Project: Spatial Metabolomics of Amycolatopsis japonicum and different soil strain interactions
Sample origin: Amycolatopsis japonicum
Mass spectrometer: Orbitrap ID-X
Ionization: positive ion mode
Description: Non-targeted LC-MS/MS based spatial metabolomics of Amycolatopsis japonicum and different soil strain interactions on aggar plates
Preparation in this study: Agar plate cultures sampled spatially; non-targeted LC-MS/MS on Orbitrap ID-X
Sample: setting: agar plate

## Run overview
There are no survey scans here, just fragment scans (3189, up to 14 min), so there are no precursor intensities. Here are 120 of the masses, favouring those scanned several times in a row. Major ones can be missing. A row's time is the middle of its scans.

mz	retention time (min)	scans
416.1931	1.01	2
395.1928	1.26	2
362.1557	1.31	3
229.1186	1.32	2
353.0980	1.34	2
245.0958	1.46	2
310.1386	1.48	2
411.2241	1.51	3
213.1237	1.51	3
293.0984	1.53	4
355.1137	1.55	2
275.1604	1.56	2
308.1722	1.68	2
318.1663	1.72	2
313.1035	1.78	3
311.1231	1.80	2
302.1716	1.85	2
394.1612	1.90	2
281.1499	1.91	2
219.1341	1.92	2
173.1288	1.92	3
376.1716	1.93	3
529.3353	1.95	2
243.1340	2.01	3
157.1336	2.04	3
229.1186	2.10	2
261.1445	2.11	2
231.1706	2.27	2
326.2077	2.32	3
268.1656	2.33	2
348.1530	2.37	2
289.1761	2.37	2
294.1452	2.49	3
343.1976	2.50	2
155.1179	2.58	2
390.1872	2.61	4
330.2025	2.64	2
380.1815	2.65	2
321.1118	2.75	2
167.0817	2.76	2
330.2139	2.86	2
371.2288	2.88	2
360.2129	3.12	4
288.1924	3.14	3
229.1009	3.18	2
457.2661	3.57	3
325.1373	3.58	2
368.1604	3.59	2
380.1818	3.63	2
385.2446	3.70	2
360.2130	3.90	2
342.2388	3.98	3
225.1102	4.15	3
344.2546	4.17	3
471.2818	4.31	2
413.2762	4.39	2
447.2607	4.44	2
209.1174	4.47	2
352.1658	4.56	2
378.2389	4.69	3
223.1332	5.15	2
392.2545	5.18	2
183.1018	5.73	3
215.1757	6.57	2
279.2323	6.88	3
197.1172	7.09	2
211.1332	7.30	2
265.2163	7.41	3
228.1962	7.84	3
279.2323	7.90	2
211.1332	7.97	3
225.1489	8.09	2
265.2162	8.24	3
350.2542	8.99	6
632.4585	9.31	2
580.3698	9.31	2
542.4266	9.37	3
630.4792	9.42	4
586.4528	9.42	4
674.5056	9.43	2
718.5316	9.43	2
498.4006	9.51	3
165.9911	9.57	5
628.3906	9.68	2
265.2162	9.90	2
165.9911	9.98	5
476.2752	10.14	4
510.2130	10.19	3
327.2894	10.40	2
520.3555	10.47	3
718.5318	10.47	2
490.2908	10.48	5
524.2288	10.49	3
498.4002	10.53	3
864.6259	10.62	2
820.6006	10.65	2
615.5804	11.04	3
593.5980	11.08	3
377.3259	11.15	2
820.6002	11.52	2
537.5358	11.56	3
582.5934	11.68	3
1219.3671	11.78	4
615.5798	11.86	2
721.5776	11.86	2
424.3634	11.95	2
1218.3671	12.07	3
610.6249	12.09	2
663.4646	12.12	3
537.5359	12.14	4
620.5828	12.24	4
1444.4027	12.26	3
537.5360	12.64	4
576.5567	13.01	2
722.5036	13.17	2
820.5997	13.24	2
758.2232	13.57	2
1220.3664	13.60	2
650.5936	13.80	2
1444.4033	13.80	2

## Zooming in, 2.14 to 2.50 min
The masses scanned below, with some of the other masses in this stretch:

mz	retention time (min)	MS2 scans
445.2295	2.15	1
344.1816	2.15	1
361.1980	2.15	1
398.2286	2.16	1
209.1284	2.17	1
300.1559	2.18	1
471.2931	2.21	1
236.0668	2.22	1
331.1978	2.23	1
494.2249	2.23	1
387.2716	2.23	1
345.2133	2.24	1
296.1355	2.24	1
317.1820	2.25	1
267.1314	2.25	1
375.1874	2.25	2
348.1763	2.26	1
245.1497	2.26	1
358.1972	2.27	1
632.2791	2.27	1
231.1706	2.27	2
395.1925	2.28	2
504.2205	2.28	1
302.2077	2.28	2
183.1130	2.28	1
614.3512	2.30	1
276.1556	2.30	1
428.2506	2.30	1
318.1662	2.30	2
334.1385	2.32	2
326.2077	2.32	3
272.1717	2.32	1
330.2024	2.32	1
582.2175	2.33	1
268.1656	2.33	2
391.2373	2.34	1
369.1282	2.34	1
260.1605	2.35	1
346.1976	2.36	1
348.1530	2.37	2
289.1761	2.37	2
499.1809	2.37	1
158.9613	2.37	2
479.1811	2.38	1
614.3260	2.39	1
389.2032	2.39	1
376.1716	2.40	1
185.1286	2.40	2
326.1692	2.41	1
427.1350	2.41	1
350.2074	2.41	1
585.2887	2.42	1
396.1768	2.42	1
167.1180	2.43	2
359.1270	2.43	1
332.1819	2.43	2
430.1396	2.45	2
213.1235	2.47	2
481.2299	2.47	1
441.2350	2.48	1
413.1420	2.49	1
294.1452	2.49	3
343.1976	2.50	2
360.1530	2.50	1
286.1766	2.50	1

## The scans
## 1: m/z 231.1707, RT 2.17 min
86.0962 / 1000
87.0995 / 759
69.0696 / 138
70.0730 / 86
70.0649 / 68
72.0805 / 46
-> [M+H]+ of C11H22N2O3; a weak lead is H-Ile-Val-OH, CCC(C)C(N)C(=O)NC(C(=O)O)C(C)C or something close to it. Likely class: Carboxylic acids and derivatives.
Annotated peaks: 86.0962 C5H12N+; 72.0805 C4H10N+; 70.0649 C4H8N+; 69.0696 C5H9+
Possible structures for C11H22N2O3 [M+H]+ (probability): H-Ile-Val-OH, CCC(C)C(N)C(=O)NC(C(=O)O)C(C)C (0.10); none of these (0.90)

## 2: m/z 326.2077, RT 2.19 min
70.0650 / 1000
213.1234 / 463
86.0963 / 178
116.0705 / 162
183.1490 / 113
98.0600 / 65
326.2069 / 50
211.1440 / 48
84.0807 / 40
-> [M+H]+ of C16H27N3O4; a weak lead is Ile-Pro-Pro, CCC(C)C(N)C(=O)N1CCCC1C(=O)N1CCCC1C(=O)O or something close to it. Likely class: Polypeptides.
Annotated peaks: 326.2069 C16H28N3O4+ (precursor); 213.1234 C10H17N2O3+; 211.1440 C11H19N2O2+; 183.1490 C10H19N2O+; 116.0705 C5H10NO2+; 98.0600 C5H8NO+; 86.0963 C5H12N+; 84.0807 C5H10N+; 70.0650 C4H8N+

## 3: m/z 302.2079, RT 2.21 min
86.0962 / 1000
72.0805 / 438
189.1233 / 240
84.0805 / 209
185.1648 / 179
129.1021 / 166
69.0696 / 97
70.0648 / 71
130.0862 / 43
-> [M+H]+ of C14H27N3O4; a weak lead is Ile-Val-Ala, CCC(C)C(N)C(=O)NC(C(=O)NC(C)C(=O)O)C(C)C or something close to it.
Annotated peaks: 189.1233 C8H17N2O3+; 185.1648 C10H21N2O+; 130.0862 C6H12NO2+; 129.1021 C6H13N2O+; 86.0962 C5H12N+; 84.0805 C5H10N+; 72.0805 C4H10N+; 70.0648 C4H8N+; 69.0696 C5H9+
Possible structures for C14H27N3O4 [M+H]+ (probability): Ile-Val-Ala, CCC(C)C(N)C(=O)NC(C(=O)NC(C)C(=O)O)C(C)C (0.24); Val-Ile-Ala, CCC(C)C(NC(=O)C(N)C(C)C)C(=O)NC(C)C(=O)O (0.04); Leu-Val-Ala, CC(C)CC(N)C(=O)NC(C(=O)NC(C)C(=O)O)C(C)C (0.03); none of these (0.69)

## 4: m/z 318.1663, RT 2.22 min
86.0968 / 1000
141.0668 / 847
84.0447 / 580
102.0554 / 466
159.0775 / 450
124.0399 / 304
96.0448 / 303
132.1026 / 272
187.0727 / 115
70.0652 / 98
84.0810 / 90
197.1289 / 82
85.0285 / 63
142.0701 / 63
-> C13H24N3O6+; most likely C13H23N3O6 as [M+H]+. No structure assigned. Likely class: Carboxylic acids and derivatives.
Annotated peaks: 197.1289 C10H17N2O2+; 132.1026 C6H14NO2+; 124.0399 C6H6NO2+; 102.0554 C4H8NO2+; 96.0448 C5H6NO+; 86.0968 C5H12N+; 85.0285 C4H5O2+; 84.0810 C5H10N+; 84.0447 C4H6NO+; 70.0652 C4H8N+
Possible structures for C13H23N3O6 [M+H]+ (probability): Gly-Glu-Leu, CC(C)CC(NC(=O)C(CCC(=O)O)NC(=O)CN)C(=O)O (0.12); Gly-Glu-Ile, CCC(C)C(NC(=O)C(CCC(=O)O)NC(=O)CN)C(=O)O (0.08); none of these (0.80)

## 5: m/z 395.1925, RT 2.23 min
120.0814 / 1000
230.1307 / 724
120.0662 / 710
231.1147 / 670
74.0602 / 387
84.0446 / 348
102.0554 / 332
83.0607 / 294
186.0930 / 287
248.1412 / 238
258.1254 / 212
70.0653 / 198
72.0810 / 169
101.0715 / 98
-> Best ion formula, uncertain: C18H27N4O6+.
Annotated peaks: 258.1254 C16H18O3+•; 248.1412 C15H20O3+•; 230.1307 C15H18O2+•; 120.0814 C8H10N+; 120.0662 C4H10NO3+; 102.0554 C4H8NO2+; 101.0715 C4H9N2O+; 84.0446 C4H6NO+; 83.0607 C4H7N2+; 74.0602 C3H8NO+; 72.0810 C4H10N+; 70.0653 C4H8N+

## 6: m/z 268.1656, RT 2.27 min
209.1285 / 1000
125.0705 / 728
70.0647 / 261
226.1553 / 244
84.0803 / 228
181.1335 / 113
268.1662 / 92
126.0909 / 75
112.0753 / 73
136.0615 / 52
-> C13H22N3O3+; most likely C13H21N3O3 as [M+H]+. No structure assigned. Likely class: Carboxylic acids and derivatives.
Annotated peaks: 268.1662 C13H22N3O3+ (precursor); 226.1553 C11H20N3O2+ (C2H2O lost); 209.1285 C11H17N2O2+ (C2H5NO lost); 181.1335 C10H17N2O+ (C3H5NO2 lost); 126.0909 C7H12NO+; 125.0705 C6H9N2O+; 112.0753 C6H10NO+; 84.0803 C5H10N+; 70.0647 C4H8N+
Possible structures for C13H21N3O3 [M+H]+ (probability): CC(=O)NCCCCC1NC(=O)C2CCCN2C1=O (in silico) (0.21); none of these (0.79)

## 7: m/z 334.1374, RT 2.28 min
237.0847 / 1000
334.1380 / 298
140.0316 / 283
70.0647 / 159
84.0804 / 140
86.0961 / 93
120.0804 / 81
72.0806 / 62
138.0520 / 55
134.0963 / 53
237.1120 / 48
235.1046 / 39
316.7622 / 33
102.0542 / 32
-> C14H21N3NaO5+; most likely C14H21N3O5 as [M+Na]+. No structure assigned. Likely class: Polypeptides.
Annotated peaks: 334.1380 C14H21N3NaO5+ (precursor); 237.1120 C13H17O4+ (CH4N3NaO lost); 237.0847 C9H14N2NaO4+ (C5H7NO lost); 140.0316 C4H7NNaO3+; 138.0520 C5H9NNaO2+; 134.0963 C9H12N+; 120.0804 C8H10N+; 86.0961 C5H12N+; 84.0804 C5H10N+; 72.0806 C4H10N+; 70.0647 C4H8N+
Possible structures for C14H21N3O5 [M+Na]+ (probability): CC(=O)NCC(=O)N1CCCC1C(=O)N1CCCC1C(=O)O (in silico) (0.15); CC(NC=O)C(=O)N1CCCC1C(=O)N1CCCC1C(=O)O (in silico) (0.04); none of these (0.81)

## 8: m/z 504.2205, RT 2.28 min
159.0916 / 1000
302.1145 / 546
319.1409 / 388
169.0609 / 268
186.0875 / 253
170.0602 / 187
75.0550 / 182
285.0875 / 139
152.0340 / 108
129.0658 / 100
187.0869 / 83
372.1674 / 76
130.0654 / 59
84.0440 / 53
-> C22H30N7O7+; most likely C22H29N7O7 as [M+H]+. No structure assigned. Likely class: Polypeptides.
Annotated peaks: 302.1145 C17H18O5+•; 285.0875 C15H13N2O4+; 187.0869 C11H11N2O+; 186.0875 C7H12N3O3+; 170.0602 C11H8NO+; 169.0609 C7H9N2O3+; 159.0916 C10H11N2+; 152.0340 C7H6NO3+; 130.0654 C9H8N+; 129.0658 C5H9N2O2+; 84.0440 C4H6NO+; 75.0550 C2H7N2O+
Possible structures for C22H29N7O7 [M+H]+ (probability): NCC(=O)NC(CCC(N)=O)C(=O)NC(Cc1c[nH]c2ccccc12)C(=O)NC(CC(N)=O)C(=O)O (in silico) (0.20); none of these (0.80)

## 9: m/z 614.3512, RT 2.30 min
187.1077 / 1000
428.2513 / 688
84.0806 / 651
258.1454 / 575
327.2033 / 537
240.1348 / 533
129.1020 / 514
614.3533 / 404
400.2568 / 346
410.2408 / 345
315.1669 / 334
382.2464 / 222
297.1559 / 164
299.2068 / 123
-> Low-mass fragments fit 129.1020 C6H13N2O+, 84.0806 C5H10N+. Commonly read as 84.0806 (lysine or pipecolate immonium), though other structures fit.

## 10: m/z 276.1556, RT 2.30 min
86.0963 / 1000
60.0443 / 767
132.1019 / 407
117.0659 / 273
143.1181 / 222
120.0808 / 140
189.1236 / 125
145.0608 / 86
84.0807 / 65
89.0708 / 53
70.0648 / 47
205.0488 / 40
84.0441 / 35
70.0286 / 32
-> C11H22N3O5+; most likely C11H21N3O5 as [M+H]+. No structure assigned. Likely class: Carboxylic acids and derivatives.
Annotated peaks: 189.1236 C8H17N2O3+ (C3H5NO2 lost); 145.0608 C5H9N2O3+; 143.1181 C7H15N2O+; 132.1019 C6H14NO2+; 120.0808 C8H10N+; 117.0659 C4H9N2O2+; 89.0708 C3H9N2O+; 86.0963 C5H12N+; 84.0807 C5H10N+; 70.0648 C4H8N+; 60.0443 C2H6NO+
Possible structures for C11H21N3O5 [M+H]+ (probability): Ser-Gly-Leu, CC(C)CC(NC(=O)CNC(=O)C(N)CO)C(=O)O (0.45); Ser-Gly-Ile, CCC(C)C(NC(=O)CNC(=O)C(N)CO)C(=O)O (0.05); none of these (0.50)

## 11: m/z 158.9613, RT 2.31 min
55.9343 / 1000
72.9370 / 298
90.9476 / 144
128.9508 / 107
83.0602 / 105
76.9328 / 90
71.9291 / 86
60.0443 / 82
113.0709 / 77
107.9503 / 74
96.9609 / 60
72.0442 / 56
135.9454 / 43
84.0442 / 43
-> Likely salt cluster ion.

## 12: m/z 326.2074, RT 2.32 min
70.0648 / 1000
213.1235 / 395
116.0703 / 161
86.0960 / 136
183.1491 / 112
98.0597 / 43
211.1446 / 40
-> [M+H]+ of C16H27N3O4; a weak lead is Ile-Pro-Pro, CCC(C)C(N)C(=O)N1CCCC1C(=O)N1CCCC1C(=O)O or something close to it. Likely class: Polypeptides.
Annotated peaks: 213.1235 C10H17N2O3+; 183.1491 C10H19N2O+; 116.0703 C5H10NO2+; 98.0597 C5H8NO+; 86.0960 C5H12N+; 70.0648 C4H8N+

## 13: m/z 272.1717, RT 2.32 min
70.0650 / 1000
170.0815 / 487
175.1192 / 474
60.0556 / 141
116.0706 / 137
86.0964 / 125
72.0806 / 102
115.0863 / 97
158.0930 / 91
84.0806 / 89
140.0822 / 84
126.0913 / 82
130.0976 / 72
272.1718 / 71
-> C11H22N5O3+; most likely C11H21N5O3 as [M+H]+. No structure assigned. Likely class: Carboxylic acids and derivatives.
Annotated peaks: 272.1718 C11H22N5O3+ (precursor); 175.1192 C6H15N4O2+ (C5H7NO lost); 170.0815 C8H12NO3+; 158.0930 C6H12N3O2+; 140.0822 C6H10N3O+; 130.0976 C5H12N3O+; 126.0913 C7H12NO+; 116.0706 C5H10NO2+; 115.0863 C5H11N2O+; 86.0964 C5H12N+; 84.0806 C5H10N+; 72.0806 C4H10N+; 70.0650 C4H8N+
Possible structures for C11H21N5O3 [M+H]+ (probability): NC(N)=NCCCC(N)C(=O)OC(=O)C1CCCN1 (0.17); NC(N)=NCCCC(N)C(=O)N1CCCC1C(=O)O (0.08); Prolylarginine, N=C(N)NCCCC(NC(=O)C1CCCN1)C(=O)O (0.03); none of these (0.72)

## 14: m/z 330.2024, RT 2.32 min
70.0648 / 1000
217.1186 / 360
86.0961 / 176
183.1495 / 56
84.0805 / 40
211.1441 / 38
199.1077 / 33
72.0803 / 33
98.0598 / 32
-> [M+H]+ of C15H27N3O5; a weak lead is Ile-Pro-Thr, CCC(C)C(N)C(=O)N1CCCC1C(=O)NC(C(=O)O)C(C)O or something close to it. Likely class: Carboxylic acids and derivatives.
Annotated peaks: 217.1186 C9H17N2O4+; 183.1495 C10H19N2O+; 86.0961 C5H12N+; 84.0805 C5H10N+; 70.0648 C4H8N+

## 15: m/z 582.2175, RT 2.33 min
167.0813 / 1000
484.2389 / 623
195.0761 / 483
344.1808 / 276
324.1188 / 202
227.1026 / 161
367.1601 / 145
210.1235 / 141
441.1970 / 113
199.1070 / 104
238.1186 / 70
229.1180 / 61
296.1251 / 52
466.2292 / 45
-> C21H37N5O12P+; most likely C21H36N5O12P as [M+H]+. No structure assigned.
Annotated peaks: 484.2389 C21H34N5O8+ (H3PO4 lost); 441.1970 C19H29N4O8+; 344.1808 C15H26N3O6+; 324.1188 C14H18N3O6+; 296.1251 C11H23NO6P+; 238.1186 C11H16N3O3+; 229.1180 C10H17N2O4+; 227.1026 C10H15N2O4+; 210.1235 C10H16N3O2+; 199.1070 C9H15N2O3+; 195.0761 C9H11N2O3+; 167.0813 C8H11N2O2+

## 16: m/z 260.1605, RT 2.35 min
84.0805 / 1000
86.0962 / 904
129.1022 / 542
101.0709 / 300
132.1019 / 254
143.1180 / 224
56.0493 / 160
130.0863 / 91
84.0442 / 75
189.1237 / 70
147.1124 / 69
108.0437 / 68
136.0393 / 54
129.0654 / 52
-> C11H22N3O4+; most likely C11H21N3O4 as [M+H]+. No structure assigned.
Annotated peaks: 189.1237 C8H17N2O3+ (C3H5NO lost); 147.1124 C6H15N2O2+; 143.1180 C7H15N2O+; 136.0393 C7H6NO2+; 132.1019 C6H14NO2+; 130.0863 C6H12NO2+; 129.1022 C6H13N2O+; 129.0654 C5H9N2O2+; 108.0437 C6H6NO+; 101.0709 C4H9N2O+; 86.0962 C5H12N+; 84.0805 C5H10N+; 84.0442 C4H6NO+; 56.0493 C3H6N+
Possible structures for C11H21N3O4 [M+H]+ (probability): Ala-Gly-Ile, CCC(C)C(NC(=O)CNC(=O)C(C)N)C(=O)O (0.11); Ala-Gly-Leu, CC(C)CC(NC(=O)CNC(=O)C(C)N)C(=O)O (0.03); none of these (0.86)

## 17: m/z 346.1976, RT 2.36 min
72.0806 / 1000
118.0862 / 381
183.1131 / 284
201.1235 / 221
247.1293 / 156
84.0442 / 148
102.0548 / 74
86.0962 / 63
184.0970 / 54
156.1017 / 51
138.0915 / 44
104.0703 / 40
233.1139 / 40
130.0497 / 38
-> C15H28N3O6+; most likely C15H27N3O6 as [M+H]+. No structure assigned. Likely class: Polypeptides.
Annotated peaks: 247.1293 C10H19N2O5+ (C5H9NO lost); 233.1139 C9H17N2O5+; 201.1235 C9H17N2O3+; 184.0970 C9H14NO3+; 183.1131 C9H15N2O2+; 156.1017 C8H14NO2+; 138.0915 C8H12NO+; 118.0862 C5H12NO2+; 104.0703 C4H10NO2+; 102.0548 C4H8NO2+; 86.0962 C5H12N+; 84.0442 C4H6NO+; 72.0806 C4H10N+
Possible structures for C15H27N3O6 [M+H]+ (probability): Glu-Val-Val, CC(C)C(NC(=O)C(NC(=O)C(N)CCC(=O)O)C(C)C)C(=O)O (0.49); Val-Glu-Val, CC(C)C(N)C(=O)NC(CCC(=O)O)C(=O)NC(C(=O)O)C(C)C (0.06); none of these (0.45)

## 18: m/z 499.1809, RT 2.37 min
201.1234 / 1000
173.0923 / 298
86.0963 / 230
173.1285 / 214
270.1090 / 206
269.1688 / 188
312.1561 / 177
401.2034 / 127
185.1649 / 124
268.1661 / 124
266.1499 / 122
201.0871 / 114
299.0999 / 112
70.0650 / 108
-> C17H32N4O11P+; most likely C17H31N4O11P as [M+H]+. No structure assigned.
Annotated peaks: 401.2034 C17H29N4O7+ (H3PO4 lost); 299.0999 C9H20N2O7P+; 266.1499 C13H20N3O3+; 201.1234 C9H17N2O3+; 201.0871 C8H13N2O4+; 185.1649 C10H21N2O+; 173.1285 C8H17N2O2+; 173.0923 C7H13N2O3+; 86.0963 C5H12N+; 70.0650 C4H8N+

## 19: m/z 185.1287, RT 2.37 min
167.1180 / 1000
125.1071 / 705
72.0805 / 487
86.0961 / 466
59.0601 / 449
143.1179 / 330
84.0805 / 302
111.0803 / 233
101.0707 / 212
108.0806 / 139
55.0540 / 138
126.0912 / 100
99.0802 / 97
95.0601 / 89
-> Ion formula C9H17N2O2+; adduct and structure open.
Annotated peaks: 167.1180 C9H15N2O+ (H2O lost); 143.1179 C7H15N2O+ (C2H2O lost); 126.0912 C7H12NO+ (C2H5NO lost); 125.1071 C7H13N2+ (C2H4O2 lost); 111.0803 C7H11O+ (C2H6N2O lost); 108.0806 C7H10N+ (C2H7NO2 lost); 101.0707 C4H9N2O+ (C5H8O lost); 99.0802 C6H11O+ (C3H6N2O lost); 95.0601 C5H7N2+ (C4H10O2 lost); 86.0961 C5H12N+ (C4H5NO2 lost); 84.0805 C5H10N+; 72.0805 C4H10N+; 59.0601 C2H7N2+; 55.0540 C4H7+

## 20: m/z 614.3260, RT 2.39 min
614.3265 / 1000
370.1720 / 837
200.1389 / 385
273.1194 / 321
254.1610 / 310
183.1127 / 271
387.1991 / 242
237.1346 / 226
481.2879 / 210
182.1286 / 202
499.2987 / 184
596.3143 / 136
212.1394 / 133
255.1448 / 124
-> C25H44N9O9+; most likely C25H43N9O9 as [M+H]+. No structure assigned.
Annotated peaks: 614.3265 C25H44N9O9+ (precursor); 596.3143 C25H42N9O8+ (H2O lost); 499.2987 C21H39N8O6+; 387.1991 C15H27N6O6+; 370.1720 C15H24N5O6+; 273.1194 C10H17N4O5+; 255.1448 C11H19N4O3+; 254.1610 C11H20N5O2+; 237.1346 C11H17N4O2+; 212.1394 C10H18N3O2+; 200.1389 C9H18N3O2+; 183.1127 C9H15N2O2+; 182.1286 C9H16N3O+

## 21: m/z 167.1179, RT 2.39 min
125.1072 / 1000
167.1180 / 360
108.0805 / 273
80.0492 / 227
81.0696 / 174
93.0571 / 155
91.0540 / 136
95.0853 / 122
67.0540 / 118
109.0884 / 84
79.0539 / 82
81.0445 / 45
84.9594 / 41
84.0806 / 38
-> Ion formula C9H15N2O+; adduct and structure open.
Annotated peaks: 167.1180 C9H15N2O+ (precursor); 125.1072 C7H13N2+ (C2H2O lost); 108.0805 C7H10N+ (C2H5NO lost); 95.0853 C7H11+ (C2H4N2O lost); 93.0571 C6H7N+•; 91.0540 C7H7+ (C2H8N2O lost); 81.0696 C6H9+ (C3H6N2O lost); 81.0445 C4H5N2+ (C5H10O lost); 80.0492 C5H6N+ (C4H9NO lost); 79.0539 C6H7+ (C3H8N2O lost); 67.0540 C5H7+

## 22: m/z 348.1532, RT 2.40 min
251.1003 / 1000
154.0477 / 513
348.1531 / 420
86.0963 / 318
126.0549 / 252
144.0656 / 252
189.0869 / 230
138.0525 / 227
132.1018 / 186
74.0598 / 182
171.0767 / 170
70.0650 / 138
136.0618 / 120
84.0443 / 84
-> C15H23N3NaO5+; most likely C15H23N3O5 as [M+Na]+. No structure assigned.
Annotated peaks: 348.1531 C15H23N3NaO5+ (precursor); 251.1003 C10H16N2NaO4+ (C5H7NO lost); 189.0869 C7H13N2O4+; 171.0767 C7H11N2O3+; 154.0477 C5H9NNaO3+; 144.0656 C6H10NO3+; 138.0525 C5H9NNaO2+; 132.1018 C6H14NO2+; 126.0549 C6H8NO2+; 86.0963 C5H12N+; 84.0443 C4H6NO+; 74.0598 C3H8NO+; 70.0650 C4H8N+
Possible structures for C15H23N3O5 [M+Na]+ (probability): O=C(O)C1CCCN1C(=O)C1CCCN1C(=O)C1CC(O)CN1 (0.17); CC(=O)NC(C)C(=O)N1CCCC1C(=O)N1CCCC1C(=O)O (in silico) (0.05); none of these (0.78)

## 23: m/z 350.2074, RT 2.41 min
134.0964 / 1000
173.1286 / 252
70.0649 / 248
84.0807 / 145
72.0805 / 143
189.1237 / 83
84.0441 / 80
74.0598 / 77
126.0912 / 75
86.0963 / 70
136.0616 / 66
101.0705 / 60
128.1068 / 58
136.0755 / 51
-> Best ion formula, uncertain: C18H28N3O4+.
Annotated peaks: 189.1237 C8H17N2O3+; 173.1286 C8H17N2O2+; 136.0755 C8H10NO+; 134.0964 C9H12N+; 128.1068 C7H14NO+; 126.0912 C7H12NO+; 101.0705 C4H9N2O+; 86.0963 C5H12N+; 84.0807 C5H10N+; 84.0441 C4H6NO+; 74.0598 C3H8NO+; 72.0805 C4H10N+; 70.0649 C4H8N+

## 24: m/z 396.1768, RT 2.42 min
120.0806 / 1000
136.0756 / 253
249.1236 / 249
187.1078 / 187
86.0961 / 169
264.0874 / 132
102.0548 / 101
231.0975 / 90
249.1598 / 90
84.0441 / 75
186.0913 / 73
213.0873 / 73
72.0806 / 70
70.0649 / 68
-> [M+H]+ of C18H25N3O7; a weak lead is Phe-Glu-Thr, CC(O)C(NC(=O)C(CCC(=O)O)NC(=O)C(N)Cc1ccccc1)C(=O)O or something close to it.
Annotated peaks: 264.0874 C13H14NO5+; 249.1598 C14H21N2O2+; 249.1236 C13H17N2O3+; 231.0975 C9H15N2O5+; 213.0873 C9H13N2O4+; 187.1078 C8H15N2O3+; 186.0913 C12H12NO+; 136.0756 C8H10NO+; 120.0806 C8H10N+; 102.0548 C4H8NO2+; 86.0961 C5H12N+; 84.0441 C4H6NO+; 72.0806 C4H10N+; 70.0649 C4H8N+
Possible structures for C18H25N3O7 [M+H]+ (probability): Phe-Glu-Thr, CC(O)C(NC(=O)C(CCC(=O)O)NC(=O)C(N)Cc1ccccc1)C(=O)O (0.40); Glu-Phe-Thr, CC(O)C(NC(=O)C(Cc1ccccc1)NC(=O)C(N)CCC(=O)O)C(=O)O (0.20); none of these (0.40)

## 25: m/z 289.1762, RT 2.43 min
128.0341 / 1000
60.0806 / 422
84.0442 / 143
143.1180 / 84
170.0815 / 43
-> Best ion formula, uncertain: C13H25N2O5+.
Annotated peaks: 170.0815 C8H12NO3+; 143.1180 C7H15N2O+; 128.0341 C5H6NO3+; 84.0442 C4H6NO+; 60.0806 C3H10N+

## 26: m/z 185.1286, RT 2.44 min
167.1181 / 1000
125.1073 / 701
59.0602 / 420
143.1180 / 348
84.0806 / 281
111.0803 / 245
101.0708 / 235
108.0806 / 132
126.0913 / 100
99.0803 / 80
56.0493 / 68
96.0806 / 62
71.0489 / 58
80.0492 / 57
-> Ion formula C9H17N2O2+; adduct and structure open.
Annotated peaks: 167.1181 C9H15N2O+ (H2O lost); 143.1180 C7H15N2O+ (C2H2O lost); 126.0913 C7H12NO+ (C2H5NO lost); 125.1073 C7H13N2+ (C2H4O2 lost); 111.0803 C7H11O+ (C2H6N2O lost); 108.0806 C7H10N+ (C2H7NO2 lost); 101.0708 C4H9N2O+ (C5H8O lost); 99.0803 C6H11O+ (C3H6N2O lost); 96.0806 C6H10N+ (C3H7NO2 lost); 84.0806 C5H10N+; 80.0492 C5H6N+; 71.0489 C4H7O+; 59.0602 C2H7N2+; 56.0493 C3H6N+

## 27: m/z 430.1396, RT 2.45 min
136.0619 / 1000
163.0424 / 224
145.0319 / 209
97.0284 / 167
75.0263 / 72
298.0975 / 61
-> C16H24N5O7S+; most likely C16H23N5O7S as [M+H]+. No structure assigned. Likely class: 5'-deoxyribonucleosides.
Annotated peaks: 298.0975 C11H16N5O3S+; 163.0424 C6H11O3S+; 145.0319 C6H9O2S+; 136.0619 C5H6N5+; 97.0284 C5H5O2+; 75.0263 C3H7S+
Possible structures for C16H23N5O7S [M+H]+ (probability): CSCC1OC(n2cnc3c(NC4OC(CO)C(O)C4O)ncnc32)C(O)C1O (in silico) (0.20); none of these (0.80)

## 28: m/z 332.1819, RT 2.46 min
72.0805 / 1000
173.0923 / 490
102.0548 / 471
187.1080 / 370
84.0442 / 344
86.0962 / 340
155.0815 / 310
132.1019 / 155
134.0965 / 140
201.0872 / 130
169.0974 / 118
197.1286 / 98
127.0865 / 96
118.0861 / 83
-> C14H26N3O6+; most likely C14H25N3O6 as [M+H]+. No structure assigned.
Annotated peaks: 201.0872 C8H13N2O4+; 197.1286 C10H17N2O2+; 187.1080 C8H15N2O3+; 173.0923 C7H13N2O3+; 169.0974 C8H13N2O2+; 155.0815 C7H11N2O2+; 134.0965 C9H12N+; 132.1019 C6H14NO2+; 127.0865 C6H11N2O+; 118.0861 C5H12NO2+; 102.0548 C4H8NO2+; 86.0962 C5H12N+; 84.0442 C4H6NO+; 72.0805 C4H10N+

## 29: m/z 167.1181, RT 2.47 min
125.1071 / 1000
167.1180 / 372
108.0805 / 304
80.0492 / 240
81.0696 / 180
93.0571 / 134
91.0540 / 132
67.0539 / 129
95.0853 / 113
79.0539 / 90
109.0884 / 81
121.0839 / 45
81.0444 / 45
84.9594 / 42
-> Ion formula C9H15N2O+; adduct and structure open.
Annotated peaks: 167.1180 C9H15N2O+ (precursor); 125.1071 C7H13N2+ (C2H2O lost); 108.0805 C7H10N+ (C2H5NO lost); 95.0853 C7H11+ (C2H4N2O lost); 93.0571 C6H7N+•; 91.0540 C7H7+ (C2H8N2O lost); 81.0696 C6H9+ (C3H6N2O lost); 81.0444 C4H5N2+ (C5H10O lost); 80.0492 C5H6N+ (C4H9NO lost); 79.0539 C6H7+ (C3H8N2O lost); 67.0539 C5H7+

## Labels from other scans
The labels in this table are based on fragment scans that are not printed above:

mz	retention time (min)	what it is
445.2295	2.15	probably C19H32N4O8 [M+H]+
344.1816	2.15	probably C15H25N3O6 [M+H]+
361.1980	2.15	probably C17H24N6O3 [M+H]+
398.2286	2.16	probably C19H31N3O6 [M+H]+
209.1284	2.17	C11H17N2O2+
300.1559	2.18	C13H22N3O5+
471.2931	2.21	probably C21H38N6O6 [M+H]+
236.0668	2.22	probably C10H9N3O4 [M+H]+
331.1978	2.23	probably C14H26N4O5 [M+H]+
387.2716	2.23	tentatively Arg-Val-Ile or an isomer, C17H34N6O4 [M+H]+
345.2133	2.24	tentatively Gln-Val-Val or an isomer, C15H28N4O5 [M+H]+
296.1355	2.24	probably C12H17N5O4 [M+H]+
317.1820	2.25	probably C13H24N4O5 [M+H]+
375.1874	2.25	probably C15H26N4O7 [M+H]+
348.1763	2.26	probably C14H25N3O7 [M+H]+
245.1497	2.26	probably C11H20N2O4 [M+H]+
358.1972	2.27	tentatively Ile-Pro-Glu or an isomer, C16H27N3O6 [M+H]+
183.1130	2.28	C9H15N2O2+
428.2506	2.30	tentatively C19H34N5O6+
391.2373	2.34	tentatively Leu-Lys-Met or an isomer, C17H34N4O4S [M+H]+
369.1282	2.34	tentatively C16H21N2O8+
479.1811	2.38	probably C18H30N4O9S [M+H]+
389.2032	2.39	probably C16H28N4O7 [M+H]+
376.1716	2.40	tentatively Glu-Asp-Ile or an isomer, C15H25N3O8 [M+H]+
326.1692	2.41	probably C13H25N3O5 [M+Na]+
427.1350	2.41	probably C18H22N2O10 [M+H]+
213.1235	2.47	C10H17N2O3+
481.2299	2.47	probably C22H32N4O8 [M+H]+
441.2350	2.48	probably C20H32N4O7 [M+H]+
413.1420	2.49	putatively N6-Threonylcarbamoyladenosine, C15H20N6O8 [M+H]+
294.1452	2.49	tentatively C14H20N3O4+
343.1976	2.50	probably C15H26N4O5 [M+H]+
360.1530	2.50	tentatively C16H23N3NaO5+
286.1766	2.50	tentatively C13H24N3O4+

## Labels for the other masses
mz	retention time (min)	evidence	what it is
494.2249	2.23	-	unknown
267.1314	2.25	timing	probably [M+Na]+ of the molecule that gives 245.1497 (C11H20N2O4)
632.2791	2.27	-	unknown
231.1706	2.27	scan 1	tentatively H-Ile-Val-OH or an isomer, C11H22N2O3 [M+H]+
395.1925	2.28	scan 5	tentatively C18H27N4O6+
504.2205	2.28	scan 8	probably C22H29N7O7 [M+H]+
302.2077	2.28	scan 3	tentatively Ile-Val-Ala or an isomer, C14H27N3O4 [M+H]+
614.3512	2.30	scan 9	unknown
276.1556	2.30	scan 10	probably C11H21N3O5 [M+H]+
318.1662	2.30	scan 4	probably C13H23N3O6 [M+H]+
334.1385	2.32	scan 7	probably C14H21N3O5 [M+Na]+
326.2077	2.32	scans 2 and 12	tentatively Ile-Pro-Pro or an isomer, C16H27N3O4 [M+H]+
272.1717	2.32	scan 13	probably C11H21N5O3 [M+H]+
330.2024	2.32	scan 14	tentatively Ile-Pro-Thr or an isomer, C15H27N3O5 [M+H]+
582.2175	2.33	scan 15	probably C21H36N5O12P [M+H]+
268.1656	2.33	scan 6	probably C13H21N3O3 [M+H]+
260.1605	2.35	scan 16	probably C11H21N3O4 [M+H]+
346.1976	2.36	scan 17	probably C15H27N3O6 [M+H]+
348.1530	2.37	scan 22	probably C15H23N3O5 [M+Na]+
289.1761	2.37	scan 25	tentatively C13H25N2O5+
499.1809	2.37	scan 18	probably C17H31N4O11P [M+H]+
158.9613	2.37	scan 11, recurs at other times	probably a salt cluster ion (perhaps background, or a peak's tail)
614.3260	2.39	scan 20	probably C25H43N9O9 [M+H]+
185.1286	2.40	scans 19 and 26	C9H17N2O2+
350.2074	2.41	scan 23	tentatively C18H28N3O4+
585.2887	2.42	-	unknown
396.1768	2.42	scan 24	tentatively Phe-Glu-Thr or an isomer, C18H25N3O7 [M+H]+
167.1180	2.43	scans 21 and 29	C9H15N2O+
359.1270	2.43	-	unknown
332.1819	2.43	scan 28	probably C14H25N3O6 [M+H]+
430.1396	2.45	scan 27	probably C16H23N5O7S [M+H]+

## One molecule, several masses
- At 2.26 min, 2 masses probably come from one molecule, C11H20N2O4: 245.1497 [M+H]+ and 267.1314 [M+Na]+.